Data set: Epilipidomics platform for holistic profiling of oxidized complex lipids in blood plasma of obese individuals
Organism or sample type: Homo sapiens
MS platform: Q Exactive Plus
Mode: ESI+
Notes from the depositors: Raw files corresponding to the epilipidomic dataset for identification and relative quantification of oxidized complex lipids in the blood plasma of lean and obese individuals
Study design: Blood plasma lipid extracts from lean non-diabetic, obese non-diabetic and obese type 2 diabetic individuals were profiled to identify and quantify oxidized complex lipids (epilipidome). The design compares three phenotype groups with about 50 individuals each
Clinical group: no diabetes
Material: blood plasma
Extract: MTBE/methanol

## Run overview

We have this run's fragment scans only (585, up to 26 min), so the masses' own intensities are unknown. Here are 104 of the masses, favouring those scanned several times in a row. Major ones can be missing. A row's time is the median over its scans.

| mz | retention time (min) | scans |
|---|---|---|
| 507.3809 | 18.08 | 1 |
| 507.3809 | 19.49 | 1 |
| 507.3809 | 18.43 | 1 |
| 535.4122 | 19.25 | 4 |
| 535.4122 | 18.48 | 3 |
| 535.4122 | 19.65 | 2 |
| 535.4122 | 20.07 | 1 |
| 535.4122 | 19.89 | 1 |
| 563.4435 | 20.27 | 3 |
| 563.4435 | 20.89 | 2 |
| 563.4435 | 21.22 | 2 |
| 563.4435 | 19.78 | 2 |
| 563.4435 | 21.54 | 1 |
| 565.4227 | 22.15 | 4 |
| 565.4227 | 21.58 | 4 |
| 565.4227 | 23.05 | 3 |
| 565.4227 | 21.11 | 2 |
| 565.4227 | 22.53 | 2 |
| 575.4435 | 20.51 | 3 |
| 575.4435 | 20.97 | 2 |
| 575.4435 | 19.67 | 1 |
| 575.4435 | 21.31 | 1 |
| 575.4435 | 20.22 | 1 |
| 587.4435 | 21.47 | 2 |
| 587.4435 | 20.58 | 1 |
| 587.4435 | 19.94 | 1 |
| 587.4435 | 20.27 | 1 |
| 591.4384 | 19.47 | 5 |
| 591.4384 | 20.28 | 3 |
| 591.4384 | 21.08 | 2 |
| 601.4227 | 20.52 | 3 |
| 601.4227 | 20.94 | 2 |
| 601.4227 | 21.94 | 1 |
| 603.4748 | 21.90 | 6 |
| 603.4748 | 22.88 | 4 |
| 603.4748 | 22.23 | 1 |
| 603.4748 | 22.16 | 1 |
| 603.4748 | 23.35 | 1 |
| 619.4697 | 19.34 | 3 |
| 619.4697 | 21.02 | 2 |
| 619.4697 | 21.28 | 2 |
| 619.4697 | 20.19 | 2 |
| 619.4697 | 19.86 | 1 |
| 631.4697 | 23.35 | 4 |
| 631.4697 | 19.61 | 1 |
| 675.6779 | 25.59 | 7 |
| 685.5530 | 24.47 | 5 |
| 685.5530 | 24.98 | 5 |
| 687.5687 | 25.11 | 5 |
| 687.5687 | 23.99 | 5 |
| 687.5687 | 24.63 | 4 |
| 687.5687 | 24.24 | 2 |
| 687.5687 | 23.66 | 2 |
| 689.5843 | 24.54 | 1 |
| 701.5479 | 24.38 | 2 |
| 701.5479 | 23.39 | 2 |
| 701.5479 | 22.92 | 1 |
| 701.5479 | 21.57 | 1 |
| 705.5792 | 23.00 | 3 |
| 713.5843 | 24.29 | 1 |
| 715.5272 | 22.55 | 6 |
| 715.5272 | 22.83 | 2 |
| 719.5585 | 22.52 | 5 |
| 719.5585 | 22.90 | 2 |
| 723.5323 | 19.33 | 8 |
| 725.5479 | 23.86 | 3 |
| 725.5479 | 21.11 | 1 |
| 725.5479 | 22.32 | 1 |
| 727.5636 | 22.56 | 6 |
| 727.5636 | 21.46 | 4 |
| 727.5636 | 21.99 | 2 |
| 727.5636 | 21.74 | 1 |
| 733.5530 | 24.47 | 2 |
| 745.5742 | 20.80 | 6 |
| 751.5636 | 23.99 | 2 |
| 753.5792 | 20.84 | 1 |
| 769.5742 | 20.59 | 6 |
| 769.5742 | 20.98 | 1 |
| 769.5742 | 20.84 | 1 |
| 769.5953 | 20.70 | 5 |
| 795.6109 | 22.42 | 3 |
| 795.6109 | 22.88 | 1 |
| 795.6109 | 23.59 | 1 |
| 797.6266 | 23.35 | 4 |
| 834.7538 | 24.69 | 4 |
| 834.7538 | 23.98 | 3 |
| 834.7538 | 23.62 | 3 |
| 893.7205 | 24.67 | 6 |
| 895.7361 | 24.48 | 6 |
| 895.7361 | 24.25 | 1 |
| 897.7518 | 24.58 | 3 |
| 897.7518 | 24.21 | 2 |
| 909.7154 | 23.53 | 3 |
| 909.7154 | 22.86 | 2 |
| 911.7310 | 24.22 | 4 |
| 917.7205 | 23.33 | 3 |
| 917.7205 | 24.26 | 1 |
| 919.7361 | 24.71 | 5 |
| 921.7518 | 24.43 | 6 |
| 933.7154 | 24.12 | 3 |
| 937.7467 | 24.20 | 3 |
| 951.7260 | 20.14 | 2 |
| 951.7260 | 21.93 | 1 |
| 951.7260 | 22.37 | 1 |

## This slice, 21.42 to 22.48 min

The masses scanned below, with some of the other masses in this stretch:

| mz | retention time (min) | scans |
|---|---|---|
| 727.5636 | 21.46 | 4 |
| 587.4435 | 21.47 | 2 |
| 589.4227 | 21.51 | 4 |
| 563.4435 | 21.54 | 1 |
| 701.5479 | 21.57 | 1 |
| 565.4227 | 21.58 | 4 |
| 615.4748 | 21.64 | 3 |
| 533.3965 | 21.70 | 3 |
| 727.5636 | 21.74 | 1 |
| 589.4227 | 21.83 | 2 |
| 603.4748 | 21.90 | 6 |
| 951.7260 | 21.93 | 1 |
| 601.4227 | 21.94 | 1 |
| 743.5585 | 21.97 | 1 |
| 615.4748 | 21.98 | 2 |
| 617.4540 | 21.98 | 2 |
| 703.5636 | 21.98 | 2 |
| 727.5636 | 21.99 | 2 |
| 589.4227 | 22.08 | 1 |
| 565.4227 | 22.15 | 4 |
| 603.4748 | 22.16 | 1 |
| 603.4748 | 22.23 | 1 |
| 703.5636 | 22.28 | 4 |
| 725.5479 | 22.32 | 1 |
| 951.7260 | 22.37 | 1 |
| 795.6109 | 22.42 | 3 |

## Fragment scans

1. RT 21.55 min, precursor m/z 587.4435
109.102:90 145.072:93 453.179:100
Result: Tentative composition C33H64O6P+. A better scan would help confirm this.

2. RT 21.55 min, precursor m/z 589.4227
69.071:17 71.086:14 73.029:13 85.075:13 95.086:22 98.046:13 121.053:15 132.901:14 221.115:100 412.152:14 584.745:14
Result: Low-mass fragments fit 95.086 C7H11+, 73.029 C3H5O2+, 71.086 C5H11+.

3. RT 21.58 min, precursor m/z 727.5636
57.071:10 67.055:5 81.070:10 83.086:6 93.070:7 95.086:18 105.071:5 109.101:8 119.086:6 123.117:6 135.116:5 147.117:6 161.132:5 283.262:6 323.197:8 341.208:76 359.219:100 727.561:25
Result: Tentative composition C47H76NaO4+.

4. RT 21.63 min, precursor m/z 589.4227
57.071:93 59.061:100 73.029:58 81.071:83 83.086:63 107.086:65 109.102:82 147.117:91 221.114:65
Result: Tentative composition C32H62O7P+. A better scan would help confirm this.

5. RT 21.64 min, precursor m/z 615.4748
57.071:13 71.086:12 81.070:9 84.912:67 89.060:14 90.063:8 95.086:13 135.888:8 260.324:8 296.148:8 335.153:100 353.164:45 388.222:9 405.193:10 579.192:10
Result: Low-mass fragments fit 95.086 C7H11+, 89.060 C4H9O2+, 81.070 C6H9+, 71.086 C5H11+.

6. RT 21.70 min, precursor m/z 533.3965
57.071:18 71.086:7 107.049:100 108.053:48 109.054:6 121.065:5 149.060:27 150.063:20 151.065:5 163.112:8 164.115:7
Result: Low-mass fragments fit 107.049 C7H7O+, 71.086 C5H11+.

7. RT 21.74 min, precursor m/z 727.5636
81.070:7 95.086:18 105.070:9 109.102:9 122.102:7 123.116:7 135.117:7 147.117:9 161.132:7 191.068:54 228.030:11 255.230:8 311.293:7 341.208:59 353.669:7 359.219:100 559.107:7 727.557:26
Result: Low-mass fragments fit 135.117 C10H15+, 109.102 C8H13+, 105.070 C8H9+, 95.086 C7H11+, 81.070 C6H9+.

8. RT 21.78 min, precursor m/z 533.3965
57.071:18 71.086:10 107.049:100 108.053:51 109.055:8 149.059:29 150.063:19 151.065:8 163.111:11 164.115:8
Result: Low-mass fragments fit 107.049 C7H7O+, 71.086 C5H11+.

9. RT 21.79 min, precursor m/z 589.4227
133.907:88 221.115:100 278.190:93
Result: Tentative composition C32H62O7P+. A better scan would help confirm this.

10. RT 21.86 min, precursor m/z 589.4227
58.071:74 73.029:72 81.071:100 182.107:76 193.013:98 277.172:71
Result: Tentative composition C32H62O7P+. A better scan would help confirm this.

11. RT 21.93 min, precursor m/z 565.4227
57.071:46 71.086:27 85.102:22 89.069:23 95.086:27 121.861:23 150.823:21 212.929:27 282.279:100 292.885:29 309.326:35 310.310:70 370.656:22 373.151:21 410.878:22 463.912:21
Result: Low-mass fragments fit 95.086 C7H11+, 85.102 C6H13+, 71.086 C5H11+.

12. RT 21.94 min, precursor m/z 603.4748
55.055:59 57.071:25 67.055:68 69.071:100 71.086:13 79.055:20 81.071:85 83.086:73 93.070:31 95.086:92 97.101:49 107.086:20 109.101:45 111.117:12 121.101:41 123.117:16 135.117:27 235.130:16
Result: Ranked ion formulas (unconfirmed): C34H68O6P+, score 0.60. If right, neutral C34H67O6P, [M+H]+. Low-mass fragments fit 95.086 C7H11+, 83.086 C6H11+, 81.071 C6H9+, 69.071 C5H9+, 67.055 C5H7+.

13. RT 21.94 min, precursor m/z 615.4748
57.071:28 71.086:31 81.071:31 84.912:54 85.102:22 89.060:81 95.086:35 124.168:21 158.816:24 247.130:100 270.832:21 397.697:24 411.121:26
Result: Low-mass fragments fit 95.086 C7H11+, 89.060 C4H9O2+, 85.102 C6H13+, 81.071 C6H9+.

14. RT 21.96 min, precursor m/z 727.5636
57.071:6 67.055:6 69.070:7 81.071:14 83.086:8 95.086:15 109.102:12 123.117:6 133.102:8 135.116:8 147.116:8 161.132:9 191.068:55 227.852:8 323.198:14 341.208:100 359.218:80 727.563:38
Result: Low-mass fragments fit 133.102 C10H13+, 109.102 C8H13+, 95.086 C7H11+, 83.086 C6H11+, 81.071 C6H9+.

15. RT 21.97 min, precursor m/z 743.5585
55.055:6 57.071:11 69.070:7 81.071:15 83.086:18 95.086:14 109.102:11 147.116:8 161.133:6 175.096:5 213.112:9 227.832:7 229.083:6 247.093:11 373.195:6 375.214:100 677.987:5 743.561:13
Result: Low-mass fragments fit 109.102 C8H13+, 95.086 C7H11+, 83.086 C6H11+, 81.071 C6H9+, 69.070 C5H9+.

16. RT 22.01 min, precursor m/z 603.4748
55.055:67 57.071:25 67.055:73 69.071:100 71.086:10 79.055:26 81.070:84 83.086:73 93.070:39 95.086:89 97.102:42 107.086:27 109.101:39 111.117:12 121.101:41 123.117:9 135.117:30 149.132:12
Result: Ranked ion formulas (unconfirmed): C34H68O6P+, score 0.42. Low-mass fragments fit 95.086 C7H11+, 83.086 C6H11+, 81.070 C6H9+, 69.071 C5H9+, 67.055 C5H7+.

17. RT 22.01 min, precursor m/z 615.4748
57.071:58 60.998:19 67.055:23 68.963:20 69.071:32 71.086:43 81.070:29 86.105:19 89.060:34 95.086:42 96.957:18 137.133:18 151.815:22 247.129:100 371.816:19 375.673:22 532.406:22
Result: Low-mass fragments fit 95.086 C7H11+, 89.060 C4H9O2+, 81.070 C6H9+, 71.086 C5H11+, 69.071 C5H9+.

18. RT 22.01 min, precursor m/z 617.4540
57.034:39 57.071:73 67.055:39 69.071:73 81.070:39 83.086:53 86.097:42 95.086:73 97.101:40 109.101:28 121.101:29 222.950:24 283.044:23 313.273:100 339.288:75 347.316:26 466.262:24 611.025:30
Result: Low-mass fragments fit 97.101 C7H13+, 95.086 C7H11+, 86.097 C5H12N+, 83.086 C6H11+, 69.071 C5H9+.

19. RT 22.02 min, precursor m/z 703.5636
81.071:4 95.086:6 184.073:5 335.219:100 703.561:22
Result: Tentative composition C45H76NaO4+.

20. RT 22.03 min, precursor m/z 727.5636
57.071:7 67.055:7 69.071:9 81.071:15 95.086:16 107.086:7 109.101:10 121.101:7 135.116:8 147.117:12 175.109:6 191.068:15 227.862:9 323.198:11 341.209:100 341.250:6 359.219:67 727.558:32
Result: Tentative composition C47H76NaO4+.

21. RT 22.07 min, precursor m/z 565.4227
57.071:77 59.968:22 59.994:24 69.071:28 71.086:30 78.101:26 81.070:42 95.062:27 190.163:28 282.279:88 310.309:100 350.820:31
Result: Low-mass fragments fit 81.070 C6H9+, 71.086 C5H11+.

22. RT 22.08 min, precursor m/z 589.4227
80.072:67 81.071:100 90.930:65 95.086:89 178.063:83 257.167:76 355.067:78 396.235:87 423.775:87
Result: Tentative composition C32H62O7P+. A better scan would help confirm this.

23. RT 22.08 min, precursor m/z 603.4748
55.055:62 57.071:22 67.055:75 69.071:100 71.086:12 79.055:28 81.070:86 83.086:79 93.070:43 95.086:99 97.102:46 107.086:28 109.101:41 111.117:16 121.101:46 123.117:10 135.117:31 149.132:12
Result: Ranked ion formulas (unconfirmed): C34H68O6P+, score 0.53. If right, neutral C34H67O6P, [M+H]+. Low-mass fragments fit 95.086 C7H11+, 83.086 C6H11+, 81.070 C6H9+, 69.071 C5H9+, 67.055 C5H7+.

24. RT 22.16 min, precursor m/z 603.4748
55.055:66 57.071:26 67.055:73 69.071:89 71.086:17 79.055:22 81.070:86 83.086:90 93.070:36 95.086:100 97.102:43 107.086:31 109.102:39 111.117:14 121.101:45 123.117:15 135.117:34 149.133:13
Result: Low-mass fragments fit 121.101 C9H13+, 95.086 C7H11+, 83.086 C6H11+, 81.070 C6H9+, 69.071 C5H9+.

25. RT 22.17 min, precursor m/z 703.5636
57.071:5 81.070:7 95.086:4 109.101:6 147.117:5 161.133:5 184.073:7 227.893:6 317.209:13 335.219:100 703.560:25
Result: Low-mass fragments fit 109.101 C8H13+, 81.070 C6H9+.

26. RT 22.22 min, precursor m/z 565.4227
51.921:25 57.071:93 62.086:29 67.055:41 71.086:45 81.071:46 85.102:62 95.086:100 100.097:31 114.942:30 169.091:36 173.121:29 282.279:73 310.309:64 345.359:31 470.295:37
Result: Low-mass fragments fit 95.086 C7H11+, 85.102 C6H13+, 81.071 C6H9+.

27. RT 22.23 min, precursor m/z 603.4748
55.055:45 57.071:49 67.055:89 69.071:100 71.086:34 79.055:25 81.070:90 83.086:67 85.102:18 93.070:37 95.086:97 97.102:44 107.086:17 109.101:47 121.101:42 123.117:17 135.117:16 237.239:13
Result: Ranked ion formulas (unconfirmed): C34H68O6P+, score 0.60. If right, neutral C34H67O6P, [M+H]+. Low-mass fragments fit 95.086 C7H11+, 83.086 C6H11+, 81.070 C6H9+, 69.071 C5H9+, 67.055 C5H7+.

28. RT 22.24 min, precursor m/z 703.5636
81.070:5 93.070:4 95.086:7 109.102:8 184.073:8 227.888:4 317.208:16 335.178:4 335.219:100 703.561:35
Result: Low-mass fragments fit 109.102 C8H13+, 95.086 C7H11+, 81.070 C6H9+.

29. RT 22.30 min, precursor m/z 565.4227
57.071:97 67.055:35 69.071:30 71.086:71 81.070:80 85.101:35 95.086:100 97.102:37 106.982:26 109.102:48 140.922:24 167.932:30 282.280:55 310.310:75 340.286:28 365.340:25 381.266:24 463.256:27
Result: Low-mass fragments fit 109.102 C8H13+, 97.102 C7H13+, 95.086 C7H11+, 81.070 C6H9+, 71.086 C5H11+.

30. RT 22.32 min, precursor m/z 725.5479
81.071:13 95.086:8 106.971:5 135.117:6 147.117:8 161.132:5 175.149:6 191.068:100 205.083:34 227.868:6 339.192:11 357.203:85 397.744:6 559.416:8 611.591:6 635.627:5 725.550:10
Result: Low-mass fragments fit 135.117 C10H15+, 95.086 C7H11+, 81.071 C6H9+.

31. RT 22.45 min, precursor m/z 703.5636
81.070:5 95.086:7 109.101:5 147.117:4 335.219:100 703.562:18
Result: Tentative composition C45H76NaO4+.

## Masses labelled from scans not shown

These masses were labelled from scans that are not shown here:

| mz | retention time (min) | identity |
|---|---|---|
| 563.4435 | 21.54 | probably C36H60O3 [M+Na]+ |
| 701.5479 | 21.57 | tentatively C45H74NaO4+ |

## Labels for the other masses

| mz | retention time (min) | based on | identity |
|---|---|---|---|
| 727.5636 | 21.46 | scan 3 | tentatively C47H76NaO4+ |
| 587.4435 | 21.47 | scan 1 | tentatively C33H64O6P+ |
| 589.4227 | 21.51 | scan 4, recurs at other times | tentatively C32H62O7P+ (perhaps background, or a peak's tail) |
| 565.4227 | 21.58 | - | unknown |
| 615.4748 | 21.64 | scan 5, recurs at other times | unknown (perhaps background, or a peak's tail) |
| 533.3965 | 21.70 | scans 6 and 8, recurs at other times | unknown (perhaps background, or a peak's tail) |
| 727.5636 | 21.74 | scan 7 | unknown |
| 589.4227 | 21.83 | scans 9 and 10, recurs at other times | tentatively C32H62O7P+ (perhaps background, or a peak's tail) |
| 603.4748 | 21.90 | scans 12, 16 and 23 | unknown |
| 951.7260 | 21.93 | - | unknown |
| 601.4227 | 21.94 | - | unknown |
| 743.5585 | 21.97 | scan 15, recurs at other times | unknown (perhaps background, or a peak's tail) |
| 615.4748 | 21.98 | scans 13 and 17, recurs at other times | unknown (perhaps background, or a peak's tail) |
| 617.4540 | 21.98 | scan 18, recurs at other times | unknown (perhaps background, or a peak's tail) |
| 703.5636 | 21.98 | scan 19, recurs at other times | tentatively C45H76NaO4+ (perhaps background, or a peak's tail) |
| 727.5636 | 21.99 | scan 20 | tentatively C47H76NaO4+ |
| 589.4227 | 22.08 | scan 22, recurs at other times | tentatively C32H62O7P+ (perhaps background, or a peak's tail) |
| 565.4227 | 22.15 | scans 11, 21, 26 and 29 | unknown |
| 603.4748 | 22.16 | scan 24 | unknown |
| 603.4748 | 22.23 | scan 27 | unknown |
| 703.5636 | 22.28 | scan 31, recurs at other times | tentatively C45H76NaO4+ (perhaps background, or a peak's tail) |
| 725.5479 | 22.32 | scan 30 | unknown |
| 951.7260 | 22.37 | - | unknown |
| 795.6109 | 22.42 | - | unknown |